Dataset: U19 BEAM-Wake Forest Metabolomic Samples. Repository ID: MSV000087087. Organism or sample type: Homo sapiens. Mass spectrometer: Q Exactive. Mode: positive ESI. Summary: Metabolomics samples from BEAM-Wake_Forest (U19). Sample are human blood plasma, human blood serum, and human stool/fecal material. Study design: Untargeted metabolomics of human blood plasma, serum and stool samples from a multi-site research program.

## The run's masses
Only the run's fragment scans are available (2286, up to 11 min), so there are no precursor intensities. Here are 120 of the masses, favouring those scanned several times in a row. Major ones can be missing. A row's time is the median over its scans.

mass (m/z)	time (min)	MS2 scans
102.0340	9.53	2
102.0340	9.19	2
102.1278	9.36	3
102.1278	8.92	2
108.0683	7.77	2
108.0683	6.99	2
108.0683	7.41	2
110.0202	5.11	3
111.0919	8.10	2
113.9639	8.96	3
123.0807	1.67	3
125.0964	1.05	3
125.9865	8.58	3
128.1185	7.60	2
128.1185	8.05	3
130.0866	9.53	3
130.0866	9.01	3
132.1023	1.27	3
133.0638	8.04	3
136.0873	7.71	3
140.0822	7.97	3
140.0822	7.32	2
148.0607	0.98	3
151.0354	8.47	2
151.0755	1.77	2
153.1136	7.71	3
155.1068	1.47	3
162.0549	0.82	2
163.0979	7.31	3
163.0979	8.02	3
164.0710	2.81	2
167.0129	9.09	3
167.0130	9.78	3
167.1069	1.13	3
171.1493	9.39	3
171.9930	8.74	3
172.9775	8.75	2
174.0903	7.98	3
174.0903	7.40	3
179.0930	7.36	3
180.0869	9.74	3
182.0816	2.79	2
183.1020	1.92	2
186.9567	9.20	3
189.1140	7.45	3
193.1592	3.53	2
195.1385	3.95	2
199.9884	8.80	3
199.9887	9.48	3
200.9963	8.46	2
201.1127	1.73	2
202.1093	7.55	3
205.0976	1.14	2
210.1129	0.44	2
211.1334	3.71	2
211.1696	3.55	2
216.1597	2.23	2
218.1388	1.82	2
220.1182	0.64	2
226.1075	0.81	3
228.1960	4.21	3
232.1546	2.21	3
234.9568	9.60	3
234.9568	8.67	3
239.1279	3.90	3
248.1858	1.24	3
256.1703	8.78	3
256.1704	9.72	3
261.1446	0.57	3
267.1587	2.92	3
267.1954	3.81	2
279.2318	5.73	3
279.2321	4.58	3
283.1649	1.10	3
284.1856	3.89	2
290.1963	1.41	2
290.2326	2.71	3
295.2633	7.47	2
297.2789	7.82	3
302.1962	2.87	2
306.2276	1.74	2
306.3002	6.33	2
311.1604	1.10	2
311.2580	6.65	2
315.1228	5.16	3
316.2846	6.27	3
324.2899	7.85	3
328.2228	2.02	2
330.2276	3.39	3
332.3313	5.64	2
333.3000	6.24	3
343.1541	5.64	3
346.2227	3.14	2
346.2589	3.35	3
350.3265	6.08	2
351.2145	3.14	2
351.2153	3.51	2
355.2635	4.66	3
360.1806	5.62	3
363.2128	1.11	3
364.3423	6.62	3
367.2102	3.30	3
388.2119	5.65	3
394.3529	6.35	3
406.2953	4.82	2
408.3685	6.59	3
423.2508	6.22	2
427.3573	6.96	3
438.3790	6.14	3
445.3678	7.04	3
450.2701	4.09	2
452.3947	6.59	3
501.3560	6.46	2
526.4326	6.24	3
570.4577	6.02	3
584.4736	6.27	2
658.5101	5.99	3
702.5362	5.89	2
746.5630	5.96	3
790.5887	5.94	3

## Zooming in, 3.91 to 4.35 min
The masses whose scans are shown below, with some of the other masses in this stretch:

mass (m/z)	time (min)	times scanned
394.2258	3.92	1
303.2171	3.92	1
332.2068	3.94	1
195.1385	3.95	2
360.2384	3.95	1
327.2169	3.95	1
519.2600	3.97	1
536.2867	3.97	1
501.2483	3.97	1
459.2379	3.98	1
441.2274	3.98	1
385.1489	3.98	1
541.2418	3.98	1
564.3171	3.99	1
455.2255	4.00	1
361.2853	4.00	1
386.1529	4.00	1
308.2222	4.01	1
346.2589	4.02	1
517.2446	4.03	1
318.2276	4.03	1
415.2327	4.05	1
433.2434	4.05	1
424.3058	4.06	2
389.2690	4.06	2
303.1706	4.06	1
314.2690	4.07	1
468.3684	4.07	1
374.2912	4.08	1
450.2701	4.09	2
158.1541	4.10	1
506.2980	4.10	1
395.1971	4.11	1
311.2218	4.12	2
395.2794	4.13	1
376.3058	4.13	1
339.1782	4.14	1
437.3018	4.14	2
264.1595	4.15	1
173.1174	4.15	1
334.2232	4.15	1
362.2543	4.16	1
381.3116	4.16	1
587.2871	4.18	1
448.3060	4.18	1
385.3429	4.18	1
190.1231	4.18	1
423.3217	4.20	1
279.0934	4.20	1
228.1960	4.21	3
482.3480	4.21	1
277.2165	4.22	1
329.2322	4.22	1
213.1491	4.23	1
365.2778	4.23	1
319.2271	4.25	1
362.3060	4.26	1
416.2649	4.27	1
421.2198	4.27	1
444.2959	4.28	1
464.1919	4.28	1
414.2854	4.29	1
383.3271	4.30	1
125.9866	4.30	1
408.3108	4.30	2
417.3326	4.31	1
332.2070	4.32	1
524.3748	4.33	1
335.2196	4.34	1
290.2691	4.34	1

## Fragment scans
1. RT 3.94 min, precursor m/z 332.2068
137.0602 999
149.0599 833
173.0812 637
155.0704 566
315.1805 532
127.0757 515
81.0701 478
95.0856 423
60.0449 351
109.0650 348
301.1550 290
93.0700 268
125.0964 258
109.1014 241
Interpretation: Ion formula C16H30NO6+; adduct and structure open.
Peaks:
- 315.1805 C16H27O6+ loss of NH3
- 173.0812 C8H13O4+
- 155.0704 C8H11O3+
- 149.0599 C9H9O2+
- 137.0602 C8H9O2+
- 127.0757 C7H11O2+
- 125.0964 C8H13O+
- 109.1014 C8H13+
- 109.0650 C7H9O+
- 95.0856 C7H11+
- 93.0700 C7H9+
- 81.0701 C6H9+

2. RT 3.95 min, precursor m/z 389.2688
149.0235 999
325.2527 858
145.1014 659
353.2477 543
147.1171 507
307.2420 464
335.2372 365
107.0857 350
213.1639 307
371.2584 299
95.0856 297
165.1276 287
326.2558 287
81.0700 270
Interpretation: Ion formula C24H37O4+; adduct and structure open. May be an in-source fragment.
Peaks:
- 371.2584 C24H35O3+ loss of H2O
- 353.2477 C24H33O2+ loss of 2 H2O
- 335.2372 C24H31O+ loss of 3 H2O
- 325.2527 C23H33O+ loss of CH2O2 + H2O
- 307.2420 C23H31+
- 213.1639 C16H21+
- 165.1276 C11H17O+
- 149.0235 C8H5O3+
- 147.1171 C11H15+
- 145.1014 C11H13+
- 107.0857 C8H11+
- 95.0856 C7H11+
- 81.0700 C6H9+

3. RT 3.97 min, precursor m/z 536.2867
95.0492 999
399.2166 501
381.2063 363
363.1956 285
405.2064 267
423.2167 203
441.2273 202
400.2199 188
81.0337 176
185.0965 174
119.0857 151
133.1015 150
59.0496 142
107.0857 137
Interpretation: Likely formula C28H38O9 ([M+NH4]+, ion C28H42NO9+).
Peaks:
- 441.2273 C26H33O6+
- 423.2167 C26H31O5+
- 405.2064 C26H29O4+
- 399.2166 C24H31O5+
- 185.0965 C13H13O+
- 133.1015 C10H13+
- 119.0857 C9H11+
- 107.0857 C8H11+
- 95.0492 C6H7O+
- 81.0337 C5H5O+
- 59.0496 C3H7O+

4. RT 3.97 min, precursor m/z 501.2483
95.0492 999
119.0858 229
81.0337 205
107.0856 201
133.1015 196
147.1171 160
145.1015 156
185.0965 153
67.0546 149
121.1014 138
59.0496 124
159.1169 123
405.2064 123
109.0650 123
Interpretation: Elutes with scan 3, and the two masses fit one molecule, C28H38O9, as [M+NH4]+ there and [M+H-H2O]+ here. That would make the ion C28H37O8+.
Peaks:
- 185.0965 C13H13O+
- 159.1169 C12H15+
- 147.1171 C11H15+
- 145.1015 C11H13+
- 133.1015 C10H13+
- 119.0858 C9H11+
- 109.0650 C7H9O+
- 107.0856 C8H11+
- 95.0492 C6H7O+
- 81.0337 C5H5O+
- 67.0546 C5H7+

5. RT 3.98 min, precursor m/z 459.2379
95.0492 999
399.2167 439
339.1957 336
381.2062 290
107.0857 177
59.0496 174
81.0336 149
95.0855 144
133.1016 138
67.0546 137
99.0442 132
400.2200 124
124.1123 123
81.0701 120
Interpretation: Ion formula C26H35O7+; adduct and structure open.
Peaks:
- 399.2167 C24H31O5+ loss of C2H4O2
- 381.2062 C24H29O4+ loss of C2H6O3
- 339.1957 C22H27O3+
- 133.1016 C10H13+
- 107.0857 C8H11+
- 99.0442 C5H7O2+
- 95.0855 C7H11+
- 95.0492 C6H7O+
- 81.0701 C6H9+
- 81.0336 C5H5O+
- 67.0546 C5H7+
- 59.0496 C3H7O+

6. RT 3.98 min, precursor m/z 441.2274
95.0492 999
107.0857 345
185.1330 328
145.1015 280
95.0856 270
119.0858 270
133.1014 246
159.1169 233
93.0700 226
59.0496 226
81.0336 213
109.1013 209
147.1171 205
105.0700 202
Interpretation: Ion formula C26H33O6+; adduct and structure open.
Peaks:
- 185.1330 C14H17+
- 159.1169 C12H15+
- 147.1171 C11H15+
- 145.1015 C11H13+
- 133.1014 C10H13+
- 119.0858 C9H11+
- 109.1013 C8H13+
- 107.0857 C8H11+
- 105.0700 C8H9+
- 95.0856 C7H11+
- 95.0492 C6H7O+
- 93.0700 C7H9+
- 81.0336 C5H5O+
- 59.0496 C3H7O+

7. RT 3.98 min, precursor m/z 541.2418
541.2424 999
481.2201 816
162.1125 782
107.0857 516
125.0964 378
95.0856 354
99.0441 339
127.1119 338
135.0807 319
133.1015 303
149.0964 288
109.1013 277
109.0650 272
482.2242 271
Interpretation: Elutes with scan 3, and the two masses fit one molecule, C28H38O9, as [M+NH4]+ there and [M+Na]+ here. Without that clue: Losses from the precursor: C2H4O2 to 481.2201. Small ions: 162.1125 C7H16NO3+, 149.0964 C10H13O+, 135.0807 C9H11O+, 133.1015 C10H13+, 127.1119 C8H15O+, 125.0964 C8H13O+, 109.1013 C8H13+, 109.0650 C7H9O+, 107.0857 C8H11+, 99.0441 C5H7O2+, 95.0856 C7H11+.

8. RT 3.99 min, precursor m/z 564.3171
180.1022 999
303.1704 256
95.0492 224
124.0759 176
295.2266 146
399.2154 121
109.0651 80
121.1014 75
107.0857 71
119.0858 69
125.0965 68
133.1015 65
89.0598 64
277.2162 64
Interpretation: Small ions: 133.1015 C10H13+, 125.0965 C8H13O+, 124.0759 C7H10NO+, 119.0858 C9H11+, 109.0651 C7H9O+, 107.0857 C8H11+, 95.0492 C6H7O+, 89.0598 C4H9O2+.

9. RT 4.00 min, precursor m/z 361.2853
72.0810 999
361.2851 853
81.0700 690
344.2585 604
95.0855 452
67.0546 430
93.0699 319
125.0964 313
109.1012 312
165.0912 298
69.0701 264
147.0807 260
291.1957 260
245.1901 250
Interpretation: Ion formula C22H37N2O2+; adduct and structure open.
Peaks:
- 361.2851 C22H37N2O2+ (precursor)
- 344.2585 C22H34NO2+ loss of NH3
- 245.1901 C17H25O+
- 165.0912 C10H13O2+
- 147.0807 C10H11O+
- 125.0964 C8H13O+
- 109.1012 C8H13+
- 95.0855 C7H11+
- 93.0699 C7H9+
- 81.0700 C6H9+
- 72.0810 C4H10N+
- 69.0701 C5H9+
- 67.0546 C5H7+

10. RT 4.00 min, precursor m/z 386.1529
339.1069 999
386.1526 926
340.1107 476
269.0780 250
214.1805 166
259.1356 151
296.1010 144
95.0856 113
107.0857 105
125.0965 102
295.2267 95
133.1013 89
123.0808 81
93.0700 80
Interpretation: Small ions: 133.1013 C10H13+, 125.0965 C8H13O+, 123.0808 C8H11O+, 107.0857 C8H11+, 95.0856 C7H11+, 93.0700 C7H9+.

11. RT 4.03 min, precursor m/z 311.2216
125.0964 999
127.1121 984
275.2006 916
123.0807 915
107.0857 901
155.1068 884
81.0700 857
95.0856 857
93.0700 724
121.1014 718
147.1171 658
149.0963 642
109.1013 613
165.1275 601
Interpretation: Ion formula C18H31O4+; adduct and structure open. A better scan would help confirm this.
Peaks:
- 275.2006 C18H27O2+ loss of 2 H2O
- 165.1275 C11H17O+
- 155.1068 C9H15O2+
- 149.0963 C10H13O+
- 147.1171 C11H15+
- 127.1121 C8H15O+
- 125.0964 C8H13O+
- 123.0807 C8H11O+
- 109.1013 C8H13+
- 107.0857 C8H11+
- 95.0856 C7H11+
- 93.0700 C7H9+
- 81.0700 C6H9+

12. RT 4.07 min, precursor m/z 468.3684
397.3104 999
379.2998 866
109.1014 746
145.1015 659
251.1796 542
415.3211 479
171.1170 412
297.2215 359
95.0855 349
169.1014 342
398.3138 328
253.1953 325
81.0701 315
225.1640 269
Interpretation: Likely formula C27H46O5 ([M+NH4]+, ion C27H50NO5+).
Peaks:
- 415.3211 C27H43O3+ loss of 2 H2O + NH3
- 397.3104 C27H41O2+
- 379.2998 C27H39O+
- 253.1953 C19H25+
- 251.1796 C19H23+
- 225.1640 C17H21+
- 171.1170 C13H15+
- 169.1014 C13H13+
- 145.1015 C11H13+
- 109.1014 C8H13+
- 95.0855 C7H11+
- 81.0701 C6H9+

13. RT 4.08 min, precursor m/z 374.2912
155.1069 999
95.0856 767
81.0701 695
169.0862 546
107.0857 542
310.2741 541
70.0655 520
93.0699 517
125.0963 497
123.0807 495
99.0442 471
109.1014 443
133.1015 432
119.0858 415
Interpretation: Ion formula probably C20H40NO5+. A better scan would help confirm this.
Peaks:
- 310.2741 C19H36NO2+ loss of CH2O2 + H2O
- 169.0862 C9H13O3+
- 155.1069 C9H15O2+
- 133.1015 C10H13+
- 125.0963 C8H13O+
- 123.0807 C8H11O+
- 119.0858 C9H11+
- 109.1014 C8H13+
- 107.0857 C8H11+
- 99.0442 C5H7O2+
- 95.0856 C7H11+
- 93.0699 C7H9+
- 81.0701 C6H9+

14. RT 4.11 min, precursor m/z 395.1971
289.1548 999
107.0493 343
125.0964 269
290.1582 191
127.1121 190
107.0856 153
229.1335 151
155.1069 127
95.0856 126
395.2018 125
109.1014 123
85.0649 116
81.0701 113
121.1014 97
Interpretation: Likely formula C23H26N2O4 ([M+H]+, ion C23H27N2O4+).
Peaks:
- 395.2018 C23H27N2O4+ (precursor)
- 289.1548 C16H21N2O3+
- 229.1335 C14H17N2O+
- 155.1069 C9H15O2+
- 127.1121 C8H15O+
- 125.0964 C8H13O+
- 109.1014 C8H13+
- 107.0856 C8H11+
- 107.0493 C7H7O+
- 95.0856 C7H11+
- 85.0649 C5H9O+
- 81.0701 C6H9+

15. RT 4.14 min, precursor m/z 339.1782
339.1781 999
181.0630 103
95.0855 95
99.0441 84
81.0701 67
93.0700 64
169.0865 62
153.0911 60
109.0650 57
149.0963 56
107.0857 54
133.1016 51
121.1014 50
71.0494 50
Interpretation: Likely formula C16H28O6 ([M+Na]+, ion C16H28NaO6+). Another ion of the same compound would help confirm this.
Peaks:
- 339.1781 C16H28NaO6+ (precursor)
- 169.0865 C9H13O3+
- 153.0911 C9H13O2+
- 149.0963 C10H13O+
- 133.1016 C10H13+
- 109.0650 C7H9O+
- 107.0857 C8H11+
- 99.0441 C5H7O2+
- 95.0855 C7H11+
- 93.0700 C7H9+
- 81.0701 C6H9+
- 71.0494 C4H7O+

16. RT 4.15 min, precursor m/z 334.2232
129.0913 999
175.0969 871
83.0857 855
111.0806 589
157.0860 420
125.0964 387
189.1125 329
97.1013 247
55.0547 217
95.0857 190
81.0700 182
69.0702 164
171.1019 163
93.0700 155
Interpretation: Comes out with scan 15, and together they fit one molecule, C16H28O6, as [M+Na]+ there and [M+NH4]+ here. The ion is then C16H32NO6+.
Peaks:
- 189.1125 C9H17O4+
- 175.0969 C8H15O4+
- 171.1019 C9H15O3+
- 157.0860 C8H13O3+
- 129.0913 C7H13O2+
- 125.0964 C8H13O+
- 111.0806 C7H11O+
- 97.1013 C7H13+
- 95.0857 C7H11+
- 93.0700 C7H9+
- 83.0857 C6H11+
- 81.0700 C6H9+
- 69.0702 C5H9+
- 55.0547 C4H7+

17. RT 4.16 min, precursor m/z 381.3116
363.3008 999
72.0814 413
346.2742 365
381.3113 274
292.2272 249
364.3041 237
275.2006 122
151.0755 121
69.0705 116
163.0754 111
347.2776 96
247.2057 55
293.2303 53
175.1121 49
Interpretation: Likely formula C22H40N2O3 ([M+H]+, ion C22H41N2O3+).
Peaks:
- 381.3113 C22H41N2O3+ (precursor)
- 363.3008 C22H39N2O2+ loss of H2O
- 346.2742 C22H36NO2+ loss of H2O + NH3
- 292.2272 C18H30NO2+ loss of C4H11NO
- 247.2057 C17H27O+
- 175.1121 C12H15O+
- 163.0754 C10H11O2+
- 151.0755 C9H11O2+
- 72.0814 C4H10N+
- 69.0705 C5H9+

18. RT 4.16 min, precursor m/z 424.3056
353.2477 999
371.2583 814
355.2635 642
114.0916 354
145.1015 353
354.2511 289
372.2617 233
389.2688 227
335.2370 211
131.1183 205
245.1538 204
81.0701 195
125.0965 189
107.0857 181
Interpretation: Ion formula C24H42NO5+; adduct and structure open.
Peaks:
- 389.2688 C24H37O4+ loss of H2O + NH3
- 371.2583 C24H35O3+ loss of 2 H2O + NH3
- 353.2477 C24H33O2+
- 335.2370 C24H31O+
- 145.1015 C11H13+
- 125.0965 C8H13O+
- 107.0857 C8H11+
- 81.0701 C6H9+

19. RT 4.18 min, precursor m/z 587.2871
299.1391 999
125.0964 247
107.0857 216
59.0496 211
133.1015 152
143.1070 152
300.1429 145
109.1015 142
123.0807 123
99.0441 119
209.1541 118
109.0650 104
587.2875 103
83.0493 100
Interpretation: Ion formula probably C33H39N4O6+.
Peaks:
- 587.2875 C33H39N4O6+ (precursor)
- 299.1391 C17H19N2O3+
- 209.1541 C13H21O2+
- 143.1070 C8H15O2+
- 133.1015 C10H13+
- 125.0964 C8H13O+
- 123.0807 C8H11O+
- 109.1015 C8H13+
- 109.0650 C7H9O+
- 107.0857 C8H11+
- 99.0441 C5H7O2+
- 83.0493 C5H7O+
- 59.0496 C3H7O+

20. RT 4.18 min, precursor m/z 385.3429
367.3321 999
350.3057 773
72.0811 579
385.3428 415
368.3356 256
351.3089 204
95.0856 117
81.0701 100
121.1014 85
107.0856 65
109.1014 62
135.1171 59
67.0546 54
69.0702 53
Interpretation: Likely formula C22H44N2O3 ([M+H]+, ion C22H45N2O3+).
Peaks:
- 385.3428 C22H45N2O3+ (precursor)
- 367.3321 C22H43N2O2+ loss of H2O
- 350.3057 C22H40NO2+ loss of H2O + NH3
- 135.1171 C10H15+
- 109.1014 C8H13+
- 107.0856 C8H11+
- 95.0856 C7H11+
- 81.0701 C6H9+
- 72.0811 C4H10N+
- 69.0702 C5H9+
- 67.0546 C5H7+

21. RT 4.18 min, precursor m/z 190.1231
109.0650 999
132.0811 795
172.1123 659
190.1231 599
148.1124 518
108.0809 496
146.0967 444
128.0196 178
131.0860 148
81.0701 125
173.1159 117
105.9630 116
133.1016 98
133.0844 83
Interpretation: Likely formula C12H15NO ([M+H]+, ion C12H16NO+).
Peaks:
- 190.1231 C12H16NO+ (precursor)
- 172.1123 C12H14N+ loss of H2O
- 148.1124 C10H14N+ loss of C2H2O
- 146.0967 C10H12N+ loss of C2H4O
- 133.1016 C10H13+ loss of C2H3NO
- 132.0811 C9H10N+ loss of C3H6O
- 131.0860 C10H11+ loss of C2H5NO
- 109.0650 C7H9O+ loss of C5H7N
- 108.0809 C7H10N+ loss of C5H6O
- 81.0701 C6H9+

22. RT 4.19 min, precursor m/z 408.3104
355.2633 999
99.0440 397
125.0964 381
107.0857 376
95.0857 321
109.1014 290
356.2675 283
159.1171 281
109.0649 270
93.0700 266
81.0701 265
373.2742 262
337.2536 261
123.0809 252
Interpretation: Likely formula C24H38O4 ([M+NH4]+, ion C24H42NO4+).
Peaks:
- 373.2742 C24H37O3+ loss of H2O + NH3
- 355.2633 C24H35O2+ loss of 2 H2O + NH3
- 337.2536 C24H33O+
- 159.1171 C12H15+
- 125.0964 C8H13O+
- 123.0809 C8H11O+
- 109.1014 C8H13+
- 109.0649 C7H9O+
- 107.0857 C8H11+
- 99.0440 C5H7O2+
- 95.0857 C7H11+
- 93.0700 C7H9+
- 81.0701 C6H9+

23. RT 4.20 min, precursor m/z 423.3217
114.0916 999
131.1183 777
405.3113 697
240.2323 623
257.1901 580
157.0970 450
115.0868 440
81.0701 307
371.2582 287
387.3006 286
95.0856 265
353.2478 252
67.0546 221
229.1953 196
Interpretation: Likely formula C24H42N2O4 ([M+H]+, ion C24H43N2O4+).
Peaks:
- 405.3113 C24H41N2O3+ loss of H2O
- 387.3006 C24H39N2O2+ loss of 2 H2O
- 240.2323 C15H30NO+
- 229.1953 C17H25+
- 157.0970 C7H13N2O2+
- 131.1183 C6H15N2O+
- 115.0868 C5H11N2O+
- 114.0916 C6H12NO+
- 95.0856 C7H11+
- 81.0701 C6H9+
- 67.0546 C5H7+

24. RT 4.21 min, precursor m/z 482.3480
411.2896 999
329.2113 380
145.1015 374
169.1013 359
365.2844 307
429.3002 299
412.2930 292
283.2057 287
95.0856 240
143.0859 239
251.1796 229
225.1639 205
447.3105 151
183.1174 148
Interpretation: Likely formula C27H44O6 ([M+NH4]+, ion C27H48NO6+).
Peaks:
- 447.3105 C27H43O5+ loss of H2O + NH3
- 429.3002 C27H41O4+ loss of 2 H2O + NH3
- 411.2896 C27H39O3+
- 365.2844 C26H37O+
- 251.1796 C19H23+
- 225.1639 C17H21+
- 183.1174 C14H15+
- 169.1013 C13H13+
- 145.1015 C11H13+
- 143.0859 C11H11+
- 95.0856 C7H11+
Possible structures for C27H44O6 [M+NH4]+ (probability):
- Ecdysone, CC(C(O)CCC(C)(C)O)C1CCC2(O)C3=CC(=O)C4CC(O)C(O)CC4(C)C3CCC12C: 15%
- Ponasterone A, CC(C)CCC(O)C(C)(O)C1CCC2(O)C3=CC(=O)C4CC(O)C(O)CC4(C)C3CCC12C: 8%
- CC(=CCCC(C)C1CCC2C3C(O)CC4CC(O)CC(O)C4(C)C3CC(O)C12C)C(=O)O: 3%
- none of these: 74%

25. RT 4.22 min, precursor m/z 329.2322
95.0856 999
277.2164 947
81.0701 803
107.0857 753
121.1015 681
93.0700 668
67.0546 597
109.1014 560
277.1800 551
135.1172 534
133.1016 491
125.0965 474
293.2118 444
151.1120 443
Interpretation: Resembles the [M+H]+ spectrum of FA 18:1;O2 (m/z 315.2530); the precursor differs by +O -H2. Likely C18H32O5, observed as [M+H]+. The formula is firmer than the structure.
Peaks:
- 293.2118 C18H29O3+ loss of 2 H2O
- 151.1120 C10H15O+
- 135.1172 C10H15+
- 125.0965 C8H13O+
- 109.1014 C8H13+
- 107.0857 C8H11+
- 95.0856 C7H11+
- 93.0700 C7H9+
- 81.0701 C6H9+
- 67.0546 C5H7+

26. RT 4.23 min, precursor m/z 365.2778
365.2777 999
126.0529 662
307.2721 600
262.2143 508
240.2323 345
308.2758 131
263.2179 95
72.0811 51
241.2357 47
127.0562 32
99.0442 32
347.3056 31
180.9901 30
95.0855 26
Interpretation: Lauramidopropyl betaine, CCCCCCCCCCCC(=O)NCCC[N+](C)(C)CC(=O)[O-] or a close isomer (C19H38N2O3, [M+Na]+).
Peaks:
- 365.2777 C19H38N2NaO3+ (precursor)
- 307.2721 C17H36N2NaO+ loss of C2H2O2
- 262.2143 C15H29NNaO+
- 240.2323 C15H30NO+
- 126.0529 C4H9NNaO2+
- 99.0442 C5H7O2+
- 72.0811 C4H10N+

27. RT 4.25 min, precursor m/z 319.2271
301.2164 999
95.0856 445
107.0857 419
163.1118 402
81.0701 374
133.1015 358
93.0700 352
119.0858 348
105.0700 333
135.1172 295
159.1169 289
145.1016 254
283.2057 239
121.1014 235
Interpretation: Ion formula C20H31O3+; adduct and structure open.
Peaks:
- 301.2164 C20H29O2+ loss of H2O
- 283.2057 C20H27O+ loss of 2 H2O
- 163.1118 C11H15O+
- 159.1169 C12H15+
- 145.1016 C11H13+
- 135.1172 C10H15+
- 133.1015 C10H13+
- 119.0858 C9H11+
- 107.0857 C8H11+
- 105.0700 C8H9+
- 95.0856 C7H11+
- 93.0700 C7H9+
- 81.0701 C6H9+

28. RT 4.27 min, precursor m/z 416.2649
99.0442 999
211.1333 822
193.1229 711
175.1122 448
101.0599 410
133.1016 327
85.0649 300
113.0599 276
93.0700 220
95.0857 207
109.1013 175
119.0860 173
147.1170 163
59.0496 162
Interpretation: Likely formula C21H34O7 ([M+NH4]+, ion C21H38NO7+).
Peaks:
- 211.1333 C12H19O3+
- 193.1229 C12H17O2+
- 175.1122 C12H15O+
- 147.1170 C11H15+
- 133.1016 C10H13+
- 119.0860 C9H11+
- 113.0599 C6H9O2+
- 109.1013 C8H13+
- 101.0599 C5H9O2+
- 99.0442 C5H7O2+
- 95.0857 C7H11+
- 93.0700 C7H9+
- 85.0649 C5H9O+
- 59.0496 C3H7O+

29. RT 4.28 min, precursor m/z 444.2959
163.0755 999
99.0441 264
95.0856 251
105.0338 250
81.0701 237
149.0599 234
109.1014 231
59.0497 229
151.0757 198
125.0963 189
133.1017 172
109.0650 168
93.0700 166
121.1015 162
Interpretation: Ion formula probably C23H42NO7+.
Peaks:
- 163.0755 C10H11O2+
- 151.0757 C9H11O2+
- 149.0599 C9H9O2+
- 133.1017 C10H13+
- 125.0963 C8H13O+
- 109.1014 C8H13+
- 109.0650 C7H9O+
- 105.0338 C7H5O+
- 99.0441 C5H7O2+
- 95.0856 C7H11+
- 93.0700 C7H9+
- 81.0701 C6H9+
- 59.0497 C3H7O+

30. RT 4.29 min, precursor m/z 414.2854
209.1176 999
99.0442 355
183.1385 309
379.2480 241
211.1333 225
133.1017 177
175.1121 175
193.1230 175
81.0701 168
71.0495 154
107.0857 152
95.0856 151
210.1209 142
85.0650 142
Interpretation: Likely formula C22H36O6 ([M+NH4]+, ion C22H40NO6+).
Peaks:
- 379.2480 C22H35O5+ loss of H2O + NH3
- 211.1333 C12H19O3+
- 209.1176 C12H17O3+
- 193.1230 C12H17O2+
- 183.1385 C11H19O2+
- 175.1121 C12H15O+
- 133.1017 C10H13+
- 107.0857 C8H11+
- 99.0442 C5H7O2+
- 95.0856 C7H11+
- 85.0650 C5H9O+
- 81.0701 C6H9+
- 71.0495 C4H7O+

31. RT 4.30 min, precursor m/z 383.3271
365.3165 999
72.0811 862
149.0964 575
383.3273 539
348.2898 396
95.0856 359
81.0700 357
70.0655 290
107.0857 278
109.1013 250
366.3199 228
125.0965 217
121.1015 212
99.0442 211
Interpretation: Likely formula C22H42N2O3 ([M+H]+, ion C22H43N2O3+).
Peaks:
- 383.3273 C22H43N2O3+ (precursor)
- 365.3165 C22H41N2O2+ loss of H2O
- 348.2898 C22H38NO2+ loss of H2O + NH3
- 149.0964 C10H13O+
- 125.0965 C8H13O+
- 109.1013 C8H13+
- 107.0857 C8H11+
- 99.0442 C5H7O2+
- 95.0856 C7H11+
- 81.0700 C6H9+
- 72.0811 C4H10N+
- 70.0655 C4H8N+

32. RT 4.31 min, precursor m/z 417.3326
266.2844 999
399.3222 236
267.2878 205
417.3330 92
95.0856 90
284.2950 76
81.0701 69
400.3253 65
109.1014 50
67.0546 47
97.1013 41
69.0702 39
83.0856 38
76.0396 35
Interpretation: Ion formula probably C22H45N2O5+.
Peaks:
- 417.3330 C22H45N2O5+ (precursor)
- 399.3222 C22H43N2O4+ loss of H2O
- 284.2950 C18H38NO+
- 266.2844 C18H36N+
- 109.1014 C8H13+
- 97.1013 C7H13+
- 95.0856 C7H11+
- 81.0701 C6H9+
- 67.0546 C5H7+

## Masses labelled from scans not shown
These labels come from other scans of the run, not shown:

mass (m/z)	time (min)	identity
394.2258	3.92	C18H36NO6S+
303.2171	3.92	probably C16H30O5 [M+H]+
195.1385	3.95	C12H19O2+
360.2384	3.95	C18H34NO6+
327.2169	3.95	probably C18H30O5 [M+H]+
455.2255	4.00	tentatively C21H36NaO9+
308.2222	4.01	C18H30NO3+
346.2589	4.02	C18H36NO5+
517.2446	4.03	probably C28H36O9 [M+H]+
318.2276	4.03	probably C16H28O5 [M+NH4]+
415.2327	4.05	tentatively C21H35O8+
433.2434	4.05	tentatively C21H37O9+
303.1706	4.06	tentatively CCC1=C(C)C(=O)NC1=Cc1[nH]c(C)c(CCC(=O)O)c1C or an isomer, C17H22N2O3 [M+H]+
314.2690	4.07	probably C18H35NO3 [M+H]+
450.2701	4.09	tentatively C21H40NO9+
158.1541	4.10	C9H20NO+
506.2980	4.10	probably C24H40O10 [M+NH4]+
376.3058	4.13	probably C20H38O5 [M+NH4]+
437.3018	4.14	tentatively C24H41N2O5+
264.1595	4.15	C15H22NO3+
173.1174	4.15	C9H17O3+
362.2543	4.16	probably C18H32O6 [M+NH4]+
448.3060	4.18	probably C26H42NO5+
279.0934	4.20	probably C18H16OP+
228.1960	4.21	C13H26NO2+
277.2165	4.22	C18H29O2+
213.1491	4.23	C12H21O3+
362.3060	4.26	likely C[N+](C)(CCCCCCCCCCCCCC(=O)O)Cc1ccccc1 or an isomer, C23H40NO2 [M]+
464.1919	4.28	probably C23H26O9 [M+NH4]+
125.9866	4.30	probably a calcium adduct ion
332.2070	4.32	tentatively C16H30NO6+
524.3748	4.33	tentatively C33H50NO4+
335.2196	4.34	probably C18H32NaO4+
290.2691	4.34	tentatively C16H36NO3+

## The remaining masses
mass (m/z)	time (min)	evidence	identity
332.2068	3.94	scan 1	C16H30NO6+
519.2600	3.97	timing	probably [M+H]+ of the molecule that gives 536.2867 (C28H38O9)
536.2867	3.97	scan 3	probably C28H38O9 [M+NH4]+
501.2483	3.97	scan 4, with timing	probably [M+H-H2O]+ of the molecule that gives 536.2867 (C28H38O9)
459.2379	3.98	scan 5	C26H35O7+
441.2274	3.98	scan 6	C26H33O6+
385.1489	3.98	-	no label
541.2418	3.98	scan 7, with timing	probably [M+Na]+ of the molecule that gives 536.2867 (C28H38O9)
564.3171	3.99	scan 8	no label
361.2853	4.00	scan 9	C22H37N2O2+
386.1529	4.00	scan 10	no label
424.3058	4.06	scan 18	C24H42NO5+
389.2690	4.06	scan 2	C24H37O4+
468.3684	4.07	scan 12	probably C27H46O5 [M+NH4]+
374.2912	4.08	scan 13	tentatively C20H40NO5+
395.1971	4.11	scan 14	probably C23H26N2O4 [M+H]+
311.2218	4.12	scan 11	probably C18H31O4+
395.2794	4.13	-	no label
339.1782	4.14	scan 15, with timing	probably [M+Na]+ of the molecule that gives 334.2232 (C16H28O6)
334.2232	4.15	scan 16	probably C16H28O6 [M+NH4]+
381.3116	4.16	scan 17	probably C22H40N2O3 [M+H]+
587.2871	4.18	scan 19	tentatively C33H39N4O6+
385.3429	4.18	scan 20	probably C22H44N2O3 [M+H]+
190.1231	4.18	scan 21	probably C12H15NO [M+H]+
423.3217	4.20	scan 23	probably C24H42N2O4 [M+H]+
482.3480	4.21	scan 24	probably C27H44O6 [M+NH4]+
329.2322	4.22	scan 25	probably C18H32O5 [M+H]+
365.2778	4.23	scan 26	Lauramidopropyl betaine or an isomer, C19H38N2O3 [M+Na]+, usually a lab contaminant
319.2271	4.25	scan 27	C20H31O3+
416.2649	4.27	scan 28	probably C21H34O7 [M+NH4]+
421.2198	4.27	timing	probably [M+Na]+ of the molecule that gives 416.2649 (C21H34O7)
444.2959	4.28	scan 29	tentatively C23H42NO7+
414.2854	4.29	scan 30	probably C22H36O6 [M+NH4]+
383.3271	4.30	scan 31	probably C22H42N2O3 [M+H]+
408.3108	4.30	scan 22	probably C24H38O4 [M+NH4]+
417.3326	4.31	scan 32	tentatively C22H45N2O5+

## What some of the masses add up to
- At 3.97 min, 4 masses probably come from one molecule, C28H38O9: 536.2867 [M+NH4]+, 519.2600 [M+H]+, 541.2418 [M+Na]+ and 501.2483 [M+H-H2O]+.
- At 4.15 min, 2 masses probably come from one molecule, C16H28O6: 334.2232 [M+NH4]+ and 339.1782 [M+Na]+.
- At 4.27 min, 2 masses probably come from one molecule, C21H34O7: 416.2649 [M+NH4]+ and 421.2198 [M+Na]+.